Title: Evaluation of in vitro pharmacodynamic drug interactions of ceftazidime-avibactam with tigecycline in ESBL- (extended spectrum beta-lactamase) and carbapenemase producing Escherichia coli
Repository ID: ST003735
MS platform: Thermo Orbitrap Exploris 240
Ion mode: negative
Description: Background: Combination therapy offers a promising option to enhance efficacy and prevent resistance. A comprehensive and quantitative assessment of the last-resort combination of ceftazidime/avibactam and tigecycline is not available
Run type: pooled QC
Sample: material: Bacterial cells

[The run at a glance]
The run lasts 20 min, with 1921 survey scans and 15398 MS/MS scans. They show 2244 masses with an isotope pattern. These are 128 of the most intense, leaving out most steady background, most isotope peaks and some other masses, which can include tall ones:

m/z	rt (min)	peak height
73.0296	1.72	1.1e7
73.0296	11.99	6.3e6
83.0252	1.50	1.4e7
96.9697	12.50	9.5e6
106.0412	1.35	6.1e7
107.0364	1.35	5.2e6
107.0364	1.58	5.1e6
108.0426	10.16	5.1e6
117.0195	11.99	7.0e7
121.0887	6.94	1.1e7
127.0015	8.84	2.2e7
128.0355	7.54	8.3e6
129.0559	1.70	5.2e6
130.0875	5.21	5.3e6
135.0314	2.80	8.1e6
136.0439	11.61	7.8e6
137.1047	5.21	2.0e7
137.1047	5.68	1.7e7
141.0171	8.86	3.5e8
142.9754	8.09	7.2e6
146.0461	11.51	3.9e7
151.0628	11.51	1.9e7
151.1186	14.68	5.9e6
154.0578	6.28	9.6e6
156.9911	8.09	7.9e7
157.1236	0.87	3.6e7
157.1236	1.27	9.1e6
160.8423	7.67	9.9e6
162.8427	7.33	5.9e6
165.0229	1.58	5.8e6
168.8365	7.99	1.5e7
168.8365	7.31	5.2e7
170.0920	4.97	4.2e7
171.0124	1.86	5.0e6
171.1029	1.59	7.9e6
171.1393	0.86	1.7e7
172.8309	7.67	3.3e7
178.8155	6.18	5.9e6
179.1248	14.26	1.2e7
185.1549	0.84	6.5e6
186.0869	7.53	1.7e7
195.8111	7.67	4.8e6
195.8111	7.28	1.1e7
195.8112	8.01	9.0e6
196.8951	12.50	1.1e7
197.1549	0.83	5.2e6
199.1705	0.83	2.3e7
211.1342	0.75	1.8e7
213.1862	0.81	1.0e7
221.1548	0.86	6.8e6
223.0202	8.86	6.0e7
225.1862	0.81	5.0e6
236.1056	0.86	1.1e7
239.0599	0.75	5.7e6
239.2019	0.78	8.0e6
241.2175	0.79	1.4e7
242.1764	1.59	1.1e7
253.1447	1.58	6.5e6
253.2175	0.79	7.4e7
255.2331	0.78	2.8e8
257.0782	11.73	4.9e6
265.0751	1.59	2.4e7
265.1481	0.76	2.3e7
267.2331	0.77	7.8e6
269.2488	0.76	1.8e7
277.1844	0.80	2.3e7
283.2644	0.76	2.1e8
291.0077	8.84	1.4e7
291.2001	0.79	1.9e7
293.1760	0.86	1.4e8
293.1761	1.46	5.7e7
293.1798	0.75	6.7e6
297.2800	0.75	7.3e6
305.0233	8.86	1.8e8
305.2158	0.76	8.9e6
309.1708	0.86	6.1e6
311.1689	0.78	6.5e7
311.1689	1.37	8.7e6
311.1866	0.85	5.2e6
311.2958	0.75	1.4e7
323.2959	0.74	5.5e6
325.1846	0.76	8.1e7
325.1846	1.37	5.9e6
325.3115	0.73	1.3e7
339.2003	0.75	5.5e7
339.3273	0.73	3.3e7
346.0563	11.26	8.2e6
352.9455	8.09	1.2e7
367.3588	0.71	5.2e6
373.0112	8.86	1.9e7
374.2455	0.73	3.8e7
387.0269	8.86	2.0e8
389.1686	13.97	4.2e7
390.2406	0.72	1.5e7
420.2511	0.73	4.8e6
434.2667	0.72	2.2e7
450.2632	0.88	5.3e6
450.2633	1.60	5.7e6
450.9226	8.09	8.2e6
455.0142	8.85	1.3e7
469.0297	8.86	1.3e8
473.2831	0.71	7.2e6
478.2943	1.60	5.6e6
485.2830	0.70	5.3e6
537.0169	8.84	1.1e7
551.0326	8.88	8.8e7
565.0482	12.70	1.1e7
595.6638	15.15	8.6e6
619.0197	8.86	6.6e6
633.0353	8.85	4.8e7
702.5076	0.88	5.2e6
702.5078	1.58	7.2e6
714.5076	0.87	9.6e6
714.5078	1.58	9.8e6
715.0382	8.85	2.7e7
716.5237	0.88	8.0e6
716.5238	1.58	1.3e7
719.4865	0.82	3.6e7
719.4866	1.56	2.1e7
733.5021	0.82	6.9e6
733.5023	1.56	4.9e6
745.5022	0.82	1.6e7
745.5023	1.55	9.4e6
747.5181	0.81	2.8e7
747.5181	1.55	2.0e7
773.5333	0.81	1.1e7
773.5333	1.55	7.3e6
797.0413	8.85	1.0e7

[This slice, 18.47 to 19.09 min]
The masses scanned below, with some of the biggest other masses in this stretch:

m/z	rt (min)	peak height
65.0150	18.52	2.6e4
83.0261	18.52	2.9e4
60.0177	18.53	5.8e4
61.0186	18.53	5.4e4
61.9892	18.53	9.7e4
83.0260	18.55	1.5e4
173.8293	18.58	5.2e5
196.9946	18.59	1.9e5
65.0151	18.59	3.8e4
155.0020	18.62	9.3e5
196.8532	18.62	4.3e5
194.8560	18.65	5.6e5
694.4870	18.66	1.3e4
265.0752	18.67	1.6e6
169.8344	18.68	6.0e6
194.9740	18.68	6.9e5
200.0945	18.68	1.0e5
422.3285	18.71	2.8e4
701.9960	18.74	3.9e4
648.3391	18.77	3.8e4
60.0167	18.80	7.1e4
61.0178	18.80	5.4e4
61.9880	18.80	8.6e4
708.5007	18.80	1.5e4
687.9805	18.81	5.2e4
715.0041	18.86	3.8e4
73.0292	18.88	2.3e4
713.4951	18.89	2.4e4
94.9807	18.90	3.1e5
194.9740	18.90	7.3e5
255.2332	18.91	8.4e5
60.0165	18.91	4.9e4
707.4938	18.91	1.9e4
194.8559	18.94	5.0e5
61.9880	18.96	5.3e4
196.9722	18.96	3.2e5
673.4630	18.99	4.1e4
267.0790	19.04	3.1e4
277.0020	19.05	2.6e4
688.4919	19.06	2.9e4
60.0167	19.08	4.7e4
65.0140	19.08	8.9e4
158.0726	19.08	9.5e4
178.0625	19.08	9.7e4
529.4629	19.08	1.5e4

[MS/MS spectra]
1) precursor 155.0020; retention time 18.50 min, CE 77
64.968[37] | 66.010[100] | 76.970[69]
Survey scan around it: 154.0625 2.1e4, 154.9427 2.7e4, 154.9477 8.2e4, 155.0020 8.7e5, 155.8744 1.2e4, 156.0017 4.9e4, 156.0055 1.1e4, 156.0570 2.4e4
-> Ion formula probably C3H7O5S-.

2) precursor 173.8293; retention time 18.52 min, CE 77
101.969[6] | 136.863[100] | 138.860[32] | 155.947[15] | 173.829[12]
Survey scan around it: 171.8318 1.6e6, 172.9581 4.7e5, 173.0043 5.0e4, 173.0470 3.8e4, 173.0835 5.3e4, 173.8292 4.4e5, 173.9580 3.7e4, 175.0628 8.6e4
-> Likely inorganic or metal-containing ion. (p = 0.80)

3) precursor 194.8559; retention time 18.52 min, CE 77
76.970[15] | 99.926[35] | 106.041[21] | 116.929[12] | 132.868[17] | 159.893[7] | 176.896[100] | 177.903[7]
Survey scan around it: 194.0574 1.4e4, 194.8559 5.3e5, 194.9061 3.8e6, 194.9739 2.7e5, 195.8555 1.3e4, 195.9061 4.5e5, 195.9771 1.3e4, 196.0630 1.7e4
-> Likely inorganic or metal-containing ion. (p = 0.80) The spectrum may be mixed.

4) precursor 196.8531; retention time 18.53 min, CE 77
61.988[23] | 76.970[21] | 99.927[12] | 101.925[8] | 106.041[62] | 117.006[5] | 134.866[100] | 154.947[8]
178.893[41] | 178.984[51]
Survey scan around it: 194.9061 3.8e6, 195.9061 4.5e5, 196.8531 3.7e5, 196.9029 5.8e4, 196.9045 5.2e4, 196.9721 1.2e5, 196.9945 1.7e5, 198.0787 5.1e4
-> Likely inorganic or metal-containing ion. (p = 0.80) The spectrum may be mixed.

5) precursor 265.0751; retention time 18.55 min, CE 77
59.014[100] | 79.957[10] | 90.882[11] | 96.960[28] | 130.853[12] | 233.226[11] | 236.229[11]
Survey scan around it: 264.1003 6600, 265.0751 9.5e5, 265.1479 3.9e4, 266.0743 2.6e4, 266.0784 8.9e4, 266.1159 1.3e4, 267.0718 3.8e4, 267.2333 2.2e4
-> C10H17O6S-; most likely C10H18O6S as [M-H]-. No structure assigned. A better scan would help confirm this. (p = 0.78)

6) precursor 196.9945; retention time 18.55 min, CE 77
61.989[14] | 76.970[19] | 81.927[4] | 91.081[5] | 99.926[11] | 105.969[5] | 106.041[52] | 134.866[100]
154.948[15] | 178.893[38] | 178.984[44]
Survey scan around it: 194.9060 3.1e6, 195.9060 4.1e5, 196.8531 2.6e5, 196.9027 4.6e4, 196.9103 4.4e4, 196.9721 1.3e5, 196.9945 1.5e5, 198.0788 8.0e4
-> Likely inorganic or metal-containing ion. (p = 0.80) The spectrum may be mixed.

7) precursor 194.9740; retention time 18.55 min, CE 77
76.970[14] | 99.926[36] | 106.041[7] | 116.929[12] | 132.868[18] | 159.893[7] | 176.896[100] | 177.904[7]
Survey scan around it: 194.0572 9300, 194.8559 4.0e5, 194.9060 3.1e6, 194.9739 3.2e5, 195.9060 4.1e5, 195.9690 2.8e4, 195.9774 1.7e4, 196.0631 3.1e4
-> Likely inorganic or metal-containing ion. (p = 0.80) The spectrum may be mixed.

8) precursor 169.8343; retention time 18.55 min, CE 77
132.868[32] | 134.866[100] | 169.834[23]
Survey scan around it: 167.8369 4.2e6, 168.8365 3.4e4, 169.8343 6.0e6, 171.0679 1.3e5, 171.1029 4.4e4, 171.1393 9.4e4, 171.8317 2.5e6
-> Likely inorganic or metal-containing ion. A better scan would help confirm this. (p = 0.78)

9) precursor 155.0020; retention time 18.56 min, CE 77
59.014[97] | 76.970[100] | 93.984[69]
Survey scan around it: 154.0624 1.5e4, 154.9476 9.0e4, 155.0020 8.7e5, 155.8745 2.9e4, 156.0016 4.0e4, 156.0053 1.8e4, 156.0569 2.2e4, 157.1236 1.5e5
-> Ion formula probably C3H7O5S-. (p = 0.71)

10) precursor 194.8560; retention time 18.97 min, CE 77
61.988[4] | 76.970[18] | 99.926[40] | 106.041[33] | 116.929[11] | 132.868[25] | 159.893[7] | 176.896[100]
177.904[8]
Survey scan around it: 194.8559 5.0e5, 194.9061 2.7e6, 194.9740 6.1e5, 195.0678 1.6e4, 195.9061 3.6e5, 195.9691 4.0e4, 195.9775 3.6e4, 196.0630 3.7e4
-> Likely inorganic or metal-containing ion. (p = 0.80) The spectrum may be mixed.

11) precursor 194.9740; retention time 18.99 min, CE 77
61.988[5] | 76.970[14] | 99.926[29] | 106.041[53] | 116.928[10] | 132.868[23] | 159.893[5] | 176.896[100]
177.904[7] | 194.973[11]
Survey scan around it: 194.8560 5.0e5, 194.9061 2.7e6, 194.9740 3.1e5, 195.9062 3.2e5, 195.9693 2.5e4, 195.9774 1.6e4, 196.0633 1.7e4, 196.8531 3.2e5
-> Likely inorganic or metal-containing ion. (p = 0.80) The spectrum may be mixed.

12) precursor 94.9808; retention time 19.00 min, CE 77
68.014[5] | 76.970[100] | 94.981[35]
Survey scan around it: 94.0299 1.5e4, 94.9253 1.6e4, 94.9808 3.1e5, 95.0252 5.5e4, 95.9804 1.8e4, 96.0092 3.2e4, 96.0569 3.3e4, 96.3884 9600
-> Composition CH3O3S-; not identified further. A better scan would help confirm this. (p = 0.90).
Candidates for CH4O3S [M-H]-, with the chance of each: Methanesulfonic acid, CS(=O)(=O)O 16%; C=S(=O)(O)O 3%; something else 81%

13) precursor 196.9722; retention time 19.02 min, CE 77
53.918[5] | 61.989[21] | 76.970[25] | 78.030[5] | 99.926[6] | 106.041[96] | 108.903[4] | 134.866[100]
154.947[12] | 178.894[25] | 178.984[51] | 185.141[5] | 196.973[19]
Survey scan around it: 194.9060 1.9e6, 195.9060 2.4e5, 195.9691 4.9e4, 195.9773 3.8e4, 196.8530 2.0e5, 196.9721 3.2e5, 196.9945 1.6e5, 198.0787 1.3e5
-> Likely inorganic or metal-containing ion. (p = 0.80) The spectrum may be mixed.

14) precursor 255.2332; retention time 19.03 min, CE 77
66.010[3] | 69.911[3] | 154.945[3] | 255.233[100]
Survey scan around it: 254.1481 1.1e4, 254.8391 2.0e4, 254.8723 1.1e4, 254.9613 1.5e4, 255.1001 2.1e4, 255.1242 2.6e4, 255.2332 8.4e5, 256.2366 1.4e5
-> Ion formula probably C16H31O2-.

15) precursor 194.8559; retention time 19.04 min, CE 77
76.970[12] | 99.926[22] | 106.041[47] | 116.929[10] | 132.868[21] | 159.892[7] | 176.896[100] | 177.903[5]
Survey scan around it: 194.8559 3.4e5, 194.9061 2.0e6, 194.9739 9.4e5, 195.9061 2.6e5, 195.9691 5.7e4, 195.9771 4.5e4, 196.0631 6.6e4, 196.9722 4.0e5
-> Likely inorganic or metal-containing ion. (p = 0.80) The spectrum may be mixed.

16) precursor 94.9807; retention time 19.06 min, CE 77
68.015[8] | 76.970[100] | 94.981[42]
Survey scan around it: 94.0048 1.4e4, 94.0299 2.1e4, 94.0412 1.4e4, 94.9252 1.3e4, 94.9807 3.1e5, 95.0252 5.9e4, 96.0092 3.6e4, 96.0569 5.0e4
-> CH3O3S-; most likely CH4O3S as [M-H]-. No structure assigned. A better scan would help confirm this. (p = 0.78).
Candidates for CH4O3S [M-H]-, with the chance of each: Methanesulfonic acid, CS(=O)(=O)O 29%; C=S(=O)(O)O 4%; something else 67%

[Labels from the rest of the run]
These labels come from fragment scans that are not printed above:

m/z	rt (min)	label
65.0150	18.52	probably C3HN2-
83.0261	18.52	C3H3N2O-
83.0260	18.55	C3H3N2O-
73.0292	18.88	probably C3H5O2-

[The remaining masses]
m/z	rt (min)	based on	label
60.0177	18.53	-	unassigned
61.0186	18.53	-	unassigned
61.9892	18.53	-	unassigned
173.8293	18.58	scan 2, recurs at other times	probably an inorganic or metal-containing ion (perhaps background, or a peak's tail)
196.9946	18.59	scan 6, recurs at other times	probably an inorganic or metal-containing ion (perhaps background, or a peak's tail)
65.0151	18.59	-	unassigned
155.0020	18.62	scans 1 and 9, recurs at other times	tentatively C3H7O5S- (perhaps background, or a peak's tail)
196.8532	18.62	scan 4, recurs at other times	probably an inorganic or metal-containing ion (perhaps background, or a peak's tail)
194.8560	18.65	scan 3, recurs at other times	probably an inorganic or metal-containing ion (perhaps background, or a peak's tail)
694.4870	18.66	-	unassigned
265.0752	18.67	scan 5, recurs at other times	probably C10H18O6S [M-H]- (perhaps background, or a peak's tail)
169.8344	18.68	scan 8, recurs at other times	probably an inorganic or metal-containing ion (perhaps background, or a peak's tail)
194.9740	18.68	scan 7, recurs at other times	probably an inorganic or metal-containing ion (perhaps background, or a peak's tail)
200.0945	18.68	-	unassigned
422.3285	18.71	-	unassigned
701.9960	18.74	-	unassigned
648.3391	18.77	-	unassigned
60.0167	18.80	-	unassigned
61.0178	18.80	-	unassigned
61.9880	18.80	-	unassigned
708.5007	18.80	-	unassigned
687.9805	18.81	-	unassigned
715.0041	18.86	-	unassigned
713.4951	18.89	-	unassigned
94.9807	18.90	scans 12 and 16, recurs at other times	probably CH4O3S [M-H]- (perhaps background, or a peak's tail)
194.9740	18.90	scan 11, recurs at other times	probably an inorganic or metal-containing ion (perhaps background, or a peak's tail)
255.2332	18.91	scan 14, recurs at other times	tentatively C16H31O2- (perhaps background, or a peak's tail)
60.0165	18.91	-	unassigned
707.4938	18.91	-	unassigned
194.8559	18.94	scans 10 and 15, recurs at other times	probably an inorganic or metal-containing ion (perhaps background, or a peak's tail)
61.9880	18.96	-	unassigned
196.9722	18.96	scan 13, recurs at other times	probably an inorganic or metal-containing ion (perhaps background, or a peak's tail)
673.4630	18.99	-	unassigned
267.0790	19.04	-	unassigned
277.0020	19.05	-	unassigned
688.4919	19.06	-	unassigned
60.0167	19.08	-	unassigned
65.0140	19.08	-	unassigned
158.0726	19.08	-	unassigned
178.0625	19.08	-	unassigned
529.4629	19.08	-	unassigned